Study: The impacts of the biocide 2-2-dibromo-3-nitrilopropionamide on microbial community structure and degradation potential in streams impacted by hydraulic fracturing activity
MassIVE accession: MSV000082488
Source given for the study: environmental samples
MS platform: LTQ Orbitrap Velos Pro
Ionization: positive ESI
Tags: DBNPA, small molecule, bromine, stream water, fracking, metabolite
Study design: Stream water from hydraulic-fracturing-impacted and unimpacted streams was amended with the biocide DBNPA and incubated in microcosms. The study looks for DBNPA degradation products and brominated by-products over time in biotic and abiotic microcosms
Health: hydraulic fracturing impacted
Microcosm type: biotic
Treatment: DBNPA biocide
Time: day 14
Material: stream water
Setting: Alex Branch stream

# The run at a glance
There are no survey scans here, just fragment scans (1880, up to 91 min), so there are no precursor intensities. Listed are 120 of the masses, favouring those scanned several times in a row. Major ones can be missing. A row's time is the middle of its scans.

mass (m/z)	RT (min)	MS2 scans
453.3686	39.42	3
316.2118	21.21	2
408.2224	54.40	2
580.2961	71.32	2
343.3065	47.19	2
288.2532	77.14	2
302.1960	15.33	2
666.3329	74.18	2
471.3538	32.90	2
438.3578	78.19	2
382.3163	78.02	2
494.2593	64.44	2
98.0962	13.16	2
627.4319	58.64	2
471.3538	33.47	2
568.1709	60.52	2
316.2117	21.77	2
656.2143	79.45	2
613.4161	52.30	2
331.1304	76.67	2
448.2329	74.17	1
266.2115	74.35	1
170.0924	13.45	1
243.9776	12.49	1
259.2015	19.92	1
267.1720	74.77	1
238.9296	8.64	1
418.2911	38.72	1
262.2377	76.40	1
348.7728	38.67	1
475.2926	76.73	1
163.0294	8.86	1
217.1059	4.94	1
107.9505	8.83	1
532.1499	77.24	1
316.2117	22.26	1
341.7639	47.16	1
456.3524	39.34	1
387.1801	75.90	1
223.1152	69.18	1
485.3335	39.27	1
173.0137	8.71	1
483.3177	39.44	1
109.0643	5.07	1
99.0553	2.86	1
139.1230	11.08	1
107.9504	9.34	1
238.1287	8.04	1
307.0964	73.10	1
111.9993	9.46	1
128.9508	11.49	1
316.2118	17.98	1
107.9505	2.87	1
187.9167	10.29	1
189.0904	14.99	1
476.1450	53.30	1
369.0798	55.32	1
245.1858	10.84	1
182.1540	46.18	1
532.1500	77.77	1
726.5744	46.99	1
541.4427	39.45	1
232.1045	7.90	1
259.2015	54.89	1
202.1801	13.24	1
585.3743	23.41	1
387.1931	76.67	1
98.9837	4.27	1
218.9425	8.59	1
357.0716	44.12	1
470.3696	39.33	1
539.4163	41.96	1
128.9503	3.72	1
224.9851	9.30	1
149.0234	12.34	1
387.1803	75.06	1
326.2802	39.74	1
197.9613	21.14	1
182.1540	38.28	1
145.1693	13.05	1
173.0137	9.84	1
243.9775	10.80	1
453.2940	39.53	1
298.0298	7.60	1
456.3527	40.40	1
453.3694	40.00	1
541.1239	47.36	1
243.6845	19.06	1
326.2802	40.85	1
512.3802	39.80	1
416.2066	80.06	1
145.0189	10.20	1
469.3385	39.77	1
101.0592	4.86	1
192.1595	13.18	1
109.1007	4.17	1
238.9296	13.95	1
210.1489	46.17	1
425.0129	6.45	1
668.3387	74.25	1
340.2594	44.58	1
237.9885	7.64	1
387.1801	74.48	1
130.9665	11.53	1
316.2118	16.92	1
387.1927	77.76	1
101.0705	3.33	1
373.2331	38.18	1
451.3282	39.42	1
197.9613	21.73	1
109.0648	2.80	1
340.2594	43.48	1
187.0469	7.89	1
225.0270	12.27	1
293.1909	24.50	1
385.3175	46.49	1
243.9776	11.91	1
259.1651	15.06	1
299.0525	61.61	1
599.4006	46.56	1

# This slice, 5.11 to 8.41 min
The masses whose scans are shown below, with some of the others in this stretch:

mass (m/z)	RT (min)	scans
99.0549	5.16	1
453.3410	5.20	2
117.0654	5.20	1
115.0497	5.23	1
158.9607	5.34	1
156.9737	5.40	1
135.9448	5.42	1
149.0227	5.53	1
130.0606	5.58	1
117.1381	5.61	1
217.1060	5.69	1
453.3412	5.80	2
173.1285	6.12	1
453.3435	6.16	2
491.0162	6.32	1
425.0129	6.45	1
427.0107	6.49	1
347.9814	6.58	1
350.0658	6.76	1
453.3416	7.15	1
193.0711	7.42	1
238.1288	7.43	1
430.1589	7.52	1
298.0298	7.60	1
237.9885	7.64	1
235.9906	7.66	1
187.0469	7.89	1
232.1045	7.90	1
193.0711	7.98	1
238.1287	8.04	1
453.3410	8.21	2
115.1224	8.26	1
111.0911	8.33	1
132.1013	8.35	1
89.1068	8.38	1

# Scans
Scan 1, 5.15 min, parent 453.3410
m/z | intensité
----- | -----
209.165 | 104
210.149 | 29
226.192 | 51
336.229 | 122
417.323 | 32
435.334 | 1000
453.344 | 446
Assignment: Tentatively O=C1CCCCC(=O)NCCCCCCNC(=O)CCCCC(=O)NCCCCCCN1 (C24H44N4O4, [M+H]+).
Peaks:
  453.344 = C24H45N4O4+ (precursor)
  435.334 = C24H43N4O3+
  336.229 = C18H30N3O3+
  226.192 = C12H24N3O+
  209.165 = C12H21N2O+
Ranked candidates for C24H44N4O4 [M+H]+:
  O=C1CCCCC(=O)NCCCCCCNC(=O)CCCCC(=O)NCCCCCCN1 64%
  O=C1CCCCCNC(=O)CCCCCNC(=O)CCCCCNC(=O)CCCCCN1 8%
  none of these 28%

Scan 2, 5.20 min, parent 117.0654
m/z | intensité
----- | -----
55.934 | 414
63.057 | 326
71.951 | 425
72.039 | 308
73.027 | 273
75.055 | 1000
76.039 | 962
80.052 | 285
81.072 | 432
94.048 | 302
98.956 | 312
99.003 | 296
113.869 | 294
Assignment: The ion is C4H9N2O2+. Much of the strong signal is not assigned to this ion.

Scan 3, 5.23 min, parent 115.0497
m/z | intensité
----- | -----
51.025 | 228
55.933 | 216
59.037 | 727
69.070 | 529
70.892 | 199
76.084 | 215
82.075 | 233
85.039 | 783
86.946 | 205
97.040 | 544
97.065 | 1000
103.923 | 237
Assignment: Precursor loses H2O to 97.040, CH2O to 85.039. Small ions: 97.040 C4H5N2O+, 85.039 C3H5N2O+. No confident formula. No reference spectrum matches.

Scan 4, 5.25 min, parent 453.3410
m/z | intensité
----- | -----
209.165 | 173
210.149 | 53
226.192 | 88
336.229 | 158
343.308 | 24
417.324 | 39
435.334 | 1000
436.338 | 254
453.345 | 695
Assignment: Tentatively O=C1CCCCC(=O)NCCCCCCNC(=O)CCCCC(=O)NCCCCCCN1 (C24H44N4O4, [M+H]+).
Peaks:
  453.345 = C24H45N4O4+ (precursor)
  435.334 = C24H43N4O3+
  336.229 = C18H30N3O3+
  226.192 = C12H24N3O+
  210.149 = C12H20NO2+
  209.165 = C12H21N2O+
Ranked candidates for C24H44N4O4 [M+H]+:
  O=C1CCCCC(=O)NCCCCCCNC(=O)CCCCC(=O)NCCCCCCN1 65%
  O=C1CCCCCNC(=O)CCCCCNC(=O)CCCCCNC(=O)CCCCCN1 8%
  none of these 27%

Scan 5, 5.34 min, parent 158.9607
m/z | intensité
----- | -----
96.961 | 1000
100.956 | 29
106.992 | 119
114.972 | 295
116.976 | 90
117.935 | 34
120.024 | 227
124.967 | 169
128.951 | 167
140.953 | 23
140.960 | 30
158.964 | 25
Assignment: Reads as inorganic or metal-containing ion.

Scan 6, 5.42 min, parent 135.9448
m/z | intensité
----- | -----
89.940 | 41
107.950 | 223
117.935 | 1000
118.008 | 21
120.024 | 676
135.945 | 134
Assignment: Reads as inorganic or metal-containing ion.

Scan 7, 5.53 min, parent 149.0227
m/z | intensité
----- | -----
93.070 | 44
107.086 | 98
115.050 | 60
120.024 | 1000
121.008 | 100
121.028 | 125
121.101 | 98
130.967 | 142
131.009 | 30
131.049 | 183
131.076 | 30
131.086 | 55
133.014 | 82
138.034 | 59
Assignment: Best ion formula, uncertain: C8H5O3+. This spectrum alone may not be enough to confirm it. Much of the strong signal is not assigned to this ion.

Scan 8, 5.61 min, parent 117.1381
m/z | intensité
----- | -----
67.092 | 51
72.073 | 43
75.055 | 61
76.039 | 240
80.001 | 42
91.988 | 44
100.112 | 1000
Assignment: Likely formula C6H16N2 ([M+H]+, ion C6H17N2+). Class: Organonitrogen compounds.
Peaks:
  100.112 = C6H14N+
Ranked candidates for C6H16N2 [M+H]+:
  1,6-Hexanediamine, NCCCCCCN 26%
  none of these 74%

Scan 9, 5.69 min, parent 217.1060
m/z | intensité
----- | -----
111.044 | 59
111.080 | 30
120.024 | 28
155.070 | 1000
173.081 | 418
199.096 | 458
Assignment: Best ion formula, uncertain: C10H17O5+. This spectrum alone may not be enough to confirm it.
Peaks:
  199.096 = C10H15O4+
  173.081 = C8H13O4+
  155.070 = C8H11O3+
  111.044 = C6H7O2+
Ranked candidates:
  bis(2-hydroxyethyl) hexanedioate, O=C(CCCCC(=O)OCCO)OCCO as [M+H-H2O]+ 9%
  Lactone G (AA-DEG), O=C1CCCCC(=O)OCCOCCO1 as [M+H]+ 9%
  6-[2-(2-hydroxyethoxy)ethoxy]-6-oxohexanoic acid, O=C(O)CCCCC(=O)OCCOCCO as [M+H-H2O]+ 6%
  none of these 76%

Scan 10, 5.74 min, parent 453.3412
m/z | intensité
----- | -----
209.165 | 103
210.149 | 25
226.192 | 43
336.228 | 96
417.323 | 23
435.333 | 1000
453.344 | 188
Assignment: Tentatively O=C1CCCCC(=O)NCCCCCCNC(=O)CCCCC(=O)NCCCCCCN1 (C24H44N4O4, [M+H]+). Class: Lactams.
Peaks:
  453.344 = C24H45N4O4+ (precursor)
  435.333 = C24H43N4O3+
  336.228 = C18H30N3O3+
  226.192 = C12H24N3O+
  209.165 = C12H21N2O+
Ranked candidates for C24H44N4O4 [M+H]+:
  O=C1CCCCC(=O)NCCCCCCNC(=O)CCCCC(=O)NCCCCCCN1 64%
  O=C1CCCCCNC(=O)CCCCCNC(=O)CCCCCNC(=O)CCCCCN1 8%
  none of these 28%

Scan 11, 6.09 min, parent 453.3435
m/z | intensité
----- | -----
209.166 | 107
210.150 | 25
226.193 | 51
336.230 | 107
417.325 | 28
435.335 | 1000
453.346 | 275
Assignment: Tentatively O=C1CCCCC(=O)NCCCCCCNC(=O)CCCCC(=O)NCCCCCCN1 (C24H44N4O4, [M+H]+).
Peaks:
  453.346 = C24H45N4O4+ (precursor)
  435.335 = C24H43N4O3+
  209.166 = C12H21N2O+
Ranked candidates for C24H44N4O4 [M+H]+:
  O=C1CCCCC(=O)NCCCCCCNC(=O)CCCCC(=O)NCCCCCCN1 64%
  O=C1CCCCCNC(=O)CCCCCNC(=O)CCCCCNC(=O)CCCCCN1 8%
  none of these 28%

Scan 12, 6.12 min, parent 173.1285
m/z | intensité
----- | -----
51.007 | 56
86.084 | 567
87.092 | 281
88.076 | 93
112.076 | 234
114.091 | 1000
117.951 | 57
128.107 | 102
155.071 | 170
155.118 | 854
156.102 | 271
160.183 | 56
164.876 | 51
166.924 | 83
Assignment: The ion is C8H17N2O2+.
Peaks:
  156.102 = C8H14NO2+
  155.118 = C8H15N2O+
  128.107 = C7H14NO+
  114.091 = C6H12NO+
  112.076 = C6H10NO+
  88.076 = C4H10NO+
  87.092 = C4H11N2+

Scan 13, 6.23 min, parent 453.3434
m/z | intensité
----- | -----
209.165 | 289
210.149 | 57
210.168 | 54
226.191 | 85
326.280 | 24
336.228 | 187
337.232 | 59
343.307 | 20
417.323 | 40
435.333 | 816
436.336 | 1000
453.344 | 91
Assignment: The ion is C24H45N4O4+.
Peaks:
  453.344 = C24H45N4O4+ (precursor)
  435.333 = C24H43N4O3+
  336.228 = C18H30N3O3+
  226.191 = C12H24N3O+
  210.149 = C12H20NO2+
  209.165 = C12H21N2O+

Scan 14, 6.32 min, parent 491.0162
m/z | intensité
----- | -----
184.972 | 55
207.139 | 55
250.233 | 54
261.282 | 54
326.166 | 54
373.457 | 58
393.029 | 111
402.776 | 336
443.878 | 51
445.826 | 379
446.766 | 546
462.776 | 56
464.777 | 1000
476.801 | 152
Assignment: Reads as inorganic or metal-containing ion.

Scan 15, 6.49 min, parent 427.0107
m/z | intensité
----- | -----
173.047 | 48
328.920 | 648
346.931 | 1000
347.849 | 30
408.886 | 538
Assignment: Reads as inorganic or metal-containing ion.

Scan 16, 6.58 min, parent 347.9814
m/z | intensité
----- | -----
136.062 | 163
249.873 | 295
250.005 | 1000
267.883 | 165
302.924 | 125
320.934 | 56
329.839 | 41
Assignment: Precursor loses C2H7N to 302.924, H3PO4 to 250.005. No confident formula. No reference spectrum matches.

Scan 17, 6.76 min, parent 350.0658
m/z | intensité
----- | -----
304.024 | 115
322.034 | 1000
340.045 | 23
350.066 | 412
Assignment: Precursor loses C2H4 to 322.034, C2H6O to 304.024. Formula candidates: C19H12NO6+, score 0.45. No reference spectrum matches.

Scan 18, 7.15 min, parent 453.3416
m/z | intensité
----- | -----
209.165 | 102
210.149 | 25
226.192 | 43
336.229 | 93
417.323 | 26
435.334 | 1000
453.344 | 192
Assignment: Tentatively O=C1CCCCC(=O)NCCCCCCNC(=O)CCCCC(=O)NCCCCCCN1 (C24H44N4O4, [M+H]+). Class: Lactams.
Peaks:
  453.344 = C24H45N4O4+ (precursor)
  435.334 = C24H43N4O3+
  336.229 = C18H30N3O3+
  226.192 = C12H24N3O+
  209.165 = C12H21N2O+
Ranked candidates for C24H44N4O4 [M+H]+:
  O=C1CCCCC(=O)NCCCCCCNC(=O)CCCCC(=O)NCCCCCCN1 64%
  O=C1CCCCCNC(=O)CCCCCNC(=O)CCCCCNC(=O)CCCCCN1 8%
  none of these 28%

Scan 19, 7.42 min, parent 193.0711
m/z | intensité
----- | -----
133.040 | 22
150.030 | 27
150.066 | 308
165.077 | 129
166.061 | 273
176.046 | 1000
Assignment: Likely formula C8H8N4O2 ([M+H]+, ion C8H9N4O2+).
Peaks:
  176.046 = C8H6N3O2+
  166.061 = C7H8N3O2+
  165.077 = C7H9N4O+
  150.066 = C7H8N3O+

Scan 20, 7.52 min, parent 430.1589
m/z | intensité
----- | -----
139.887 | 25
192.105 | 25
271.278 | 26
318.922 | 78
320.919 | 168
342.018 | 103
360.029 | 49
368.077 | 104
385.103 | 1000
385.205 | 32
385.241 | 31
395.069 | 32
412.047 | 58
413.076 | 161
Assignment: Best ion formula, uncertain: C21H24N3O7+.
Peaks:
  385.103 = C19H17N2O7+
Ranked candidates for C21H23N3O7 [M+H]+:
  Amicycline, CN(C)C1C(=O)C(C(N)=O)=C(O)C2(O)C(=O)C3=C(O)c4c(ccc(N)c4O)CC3CC12 38%
  none of these 62%

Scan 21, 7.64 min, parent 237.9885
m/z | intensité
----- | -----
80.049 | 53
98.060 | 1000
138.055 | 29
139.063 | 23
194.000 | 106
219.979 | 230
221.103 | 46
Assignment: Precursor loses H2O to 219.979, CO2 to 194.000. No confident formula. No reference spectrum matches.

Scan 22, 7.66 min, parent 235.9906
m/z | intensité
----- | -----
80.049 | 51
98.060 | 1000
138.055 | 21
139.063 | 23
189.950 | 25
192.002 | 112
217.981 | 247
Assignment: Precursor loses H2O to 217.981, CO2 to 192.002. Formula candidates: C7H11BrNO3+, score 0.16. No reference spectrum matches.

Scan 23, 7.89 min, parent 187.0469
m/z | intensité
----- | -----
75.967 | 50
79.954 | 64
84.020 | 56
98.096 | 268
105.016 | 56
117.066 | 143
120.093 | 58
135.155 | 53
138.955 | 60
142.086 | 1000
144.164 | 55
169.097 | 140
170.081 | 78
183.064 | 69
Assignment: No confident formula. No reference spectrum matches.

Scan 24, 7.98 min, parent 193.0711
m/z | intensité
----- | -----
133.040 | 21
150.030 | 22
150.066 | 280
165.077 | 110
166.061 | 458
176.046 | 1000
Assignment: Likely formula C8H8N4O2 ([M+H]+, ion C8H9N4O2+).
Peaks:
  176.046 = C8H6N3O2+
  166.061 = C7H8N3O2+
  165.077 = C7H9N4O+
  150.066 = C7H8N3O+

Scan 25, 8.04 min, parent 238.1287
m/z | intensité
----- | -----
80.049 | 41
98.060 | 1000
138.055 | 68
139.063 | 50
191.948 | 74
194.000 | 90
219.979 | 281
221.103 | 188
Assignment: Precursor loses NH3 to 221.103. Formula candidates: C9H20NO6+, score 0.74. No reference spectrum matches.

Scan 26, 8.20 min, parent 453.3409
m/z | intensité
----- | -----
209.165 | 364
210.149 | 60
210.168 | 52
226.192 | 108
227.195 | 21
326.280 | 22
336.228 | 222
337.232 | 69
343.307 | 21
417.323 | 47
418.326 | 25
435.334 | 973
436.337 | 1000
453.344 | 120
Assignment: The ion is C24H45N4O4+.
Peaks:
  453.344 = C24H45N4O4+ (precursor)
  435.334 = C24H43N4O3+
  417.323 = C24H41N4O2+
  336.228 = C18H30N3O3+
  226.192 = C12H24N3O+
  210.149 = C12H20NO2+
  209.165 = C12H21N2O+

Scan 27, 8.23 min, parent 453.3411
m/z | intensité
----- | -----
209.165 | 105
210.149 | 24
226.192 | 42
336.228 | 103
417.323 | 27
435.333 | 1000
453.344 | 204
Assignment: Tentatively O=C1CCCCC(=O)NCCCCCCNC(=O)CCCCC(=O)NCCCCCCN1 (C24H44N4O4, [M+H]+). Class: Lactams.
Peaks:
  453.344 = C24H45N4O4+ (precursor)
  435.333 = C24H43N4O3+
  336.228 = C18H30N3O3+
  226.192 = C12H24N3O+
  209.165 = C12H21N2O+
Ranked candidates for C24H44N4O4 [M+H]+:
  O=C1CCCCC(=O)NCCCCCCNC(=O)CCCCC(=O)NCCCCCCN1 64%
  O=C1CCCCCNC(=O)CCCCCNC(=O)CCCCCNC(=O)CCCCCN1 8%
  none of these 28%

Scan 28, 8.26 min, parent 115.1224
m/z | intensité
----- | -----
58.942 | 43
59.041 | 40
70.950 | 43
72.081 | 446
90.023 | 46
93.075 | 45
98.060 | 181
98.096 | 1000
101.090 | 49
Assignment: The ion is C6H15N2+.
Peaks:
  98.096 = C6H12N+
  72.081 = C4H10N+

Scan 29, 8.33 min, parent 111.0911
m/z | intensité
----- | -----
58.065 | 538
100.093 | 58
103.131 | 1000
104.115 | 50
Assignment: Best ion formula, uncertain: C6H11N2+. Much of the strong signal is not assigned to this ion.

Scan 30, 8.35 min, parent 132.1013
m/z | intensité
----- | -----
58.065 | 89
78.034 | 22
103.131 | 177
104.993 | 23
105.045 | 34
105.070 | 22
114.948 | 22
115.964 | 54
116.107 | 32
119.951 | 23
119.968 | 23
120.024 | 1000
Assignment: Best ion formula, uncertain: C6H14NO2+. Much of the strong signal is not assigned to this ion.

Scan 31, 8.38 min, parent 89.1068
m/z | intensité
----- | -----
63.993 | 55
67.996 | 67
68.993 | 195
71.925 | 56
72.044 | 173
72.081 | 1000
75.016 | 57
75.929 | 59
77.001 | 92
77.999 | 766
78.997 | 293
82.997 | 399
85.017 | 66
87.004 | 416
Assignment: Likely formula C4H12N2 ([M+H]+, ion C4H13N2+). Much of the strong signal is not assigned to this ion.

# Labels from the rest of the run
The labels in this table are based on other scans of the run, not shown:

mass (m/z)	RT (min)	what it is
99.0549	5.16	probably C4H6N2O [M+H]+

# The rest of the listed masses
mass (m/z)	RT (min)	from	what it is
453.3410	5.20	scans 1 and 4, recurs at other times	tentatively O=C1CCCCC(=O)NCCCCCCNC(=O)CCCCC(=O)NCCCCCCN1, C24H44N4O4 [M+H]+, usually a lab contaminant (perhaps background, or a peak's tail)
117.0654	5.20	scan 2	probably C4H9N2O2+ (the spectrum may be mixed)
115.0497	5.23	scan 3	unlabelled
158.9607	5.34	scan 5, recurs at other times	probably an inorganic or metal-containing ion (perhaps background, or a peak's tail)
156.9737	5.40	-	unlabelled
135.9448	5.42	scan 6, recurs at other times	probably an inorganic or metal-containing ion (perhaps background, or a peak's tail)
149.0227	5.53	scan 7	tentatively C8H5O3+ (the spectrum may be mixed)
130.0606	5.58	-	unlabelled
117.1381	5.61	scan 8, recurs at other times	probably C6H16N2 [M+H]+ (perhaps background, or a peak's tail)
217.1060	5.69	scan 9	tentatively C10H17O5+
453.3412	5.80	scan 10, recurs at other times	tentatively O=C1CCCCC(=O)NCCCCCCNC(=O)CCCCC(=O)NCCCCCCN1, C24H44N4O4 [M+H]+, usually a lab contaminant (perhaps background, or a peak's tail)
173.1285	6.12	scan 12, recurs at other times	C8H17N2O2+ (perhaps background, or a peak's tail)
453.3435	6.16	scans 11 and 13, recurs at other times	tentatively O=C1CCCCC(=O)NCCCCCCNC(=O)CCCCC(=O)NCCCCCCN1, C24H44N4O4 [M+H]+, usually a lab contaminant (perhaps background, or a peak's tail)
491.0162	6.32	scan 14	probably an inorganic or metal-containing ion
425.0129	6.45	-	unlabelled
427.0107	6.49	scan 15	probably an inorganic or metal-containing ion
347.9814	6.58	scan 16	unlabelled
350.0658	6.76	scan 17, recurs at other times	unlabelled (perhaps background, or a peak's tail)
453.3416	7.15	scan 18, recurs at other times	tentatively O=C1CCCCC(=O)NCCCCCCNC(=O)CCCCC(=O)NCCCCCCN1, C24H44N4O4 [M+H]+, usually a lab contaminant (perhaps background, or a peak's tail)
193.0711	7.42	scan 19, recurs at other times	probably C8H8N4O2 [M+H]+ (perhaps background, or a peak's tail)
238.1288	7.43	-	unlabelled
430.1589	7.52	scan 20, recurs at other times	tentatively C21H24N3O7+ (perhaps background, or a peak's tail)
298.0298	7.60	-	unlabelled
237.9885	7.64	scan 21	unlabelled
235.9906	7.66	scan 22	unlabelled
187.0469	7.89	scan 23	unlabelled
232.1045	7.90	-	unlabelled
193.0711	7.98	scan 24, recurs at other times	probably C8H8N4O2 [M+H]+ (perhaps background, or a peak's tail)
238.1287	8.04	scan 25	unlabelled
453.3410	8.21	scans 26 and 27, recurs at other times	tentatively O=C1CCCCC(=O)NCCCCCCNC(=O)CCCCC(=O)NCCCCCCN1, C24H44N4O4 [M+H]+, usually a lab contaminant (perhaps background, or a peak's tail)
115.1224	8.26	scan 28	C6H15N2+
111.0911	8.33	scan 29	tentatively C6H11N2+ (the spectrum may be mixed)
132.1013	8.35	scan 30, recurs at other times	tentatively C6H14NO2+ (the spectrum may be mixed) (perhaps background, or a peak's tail)
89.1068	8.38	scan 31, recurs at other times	probably C4H12N2 [M+H]+ (the spectrum may be mixed) (perhaps background, or a peak's tail)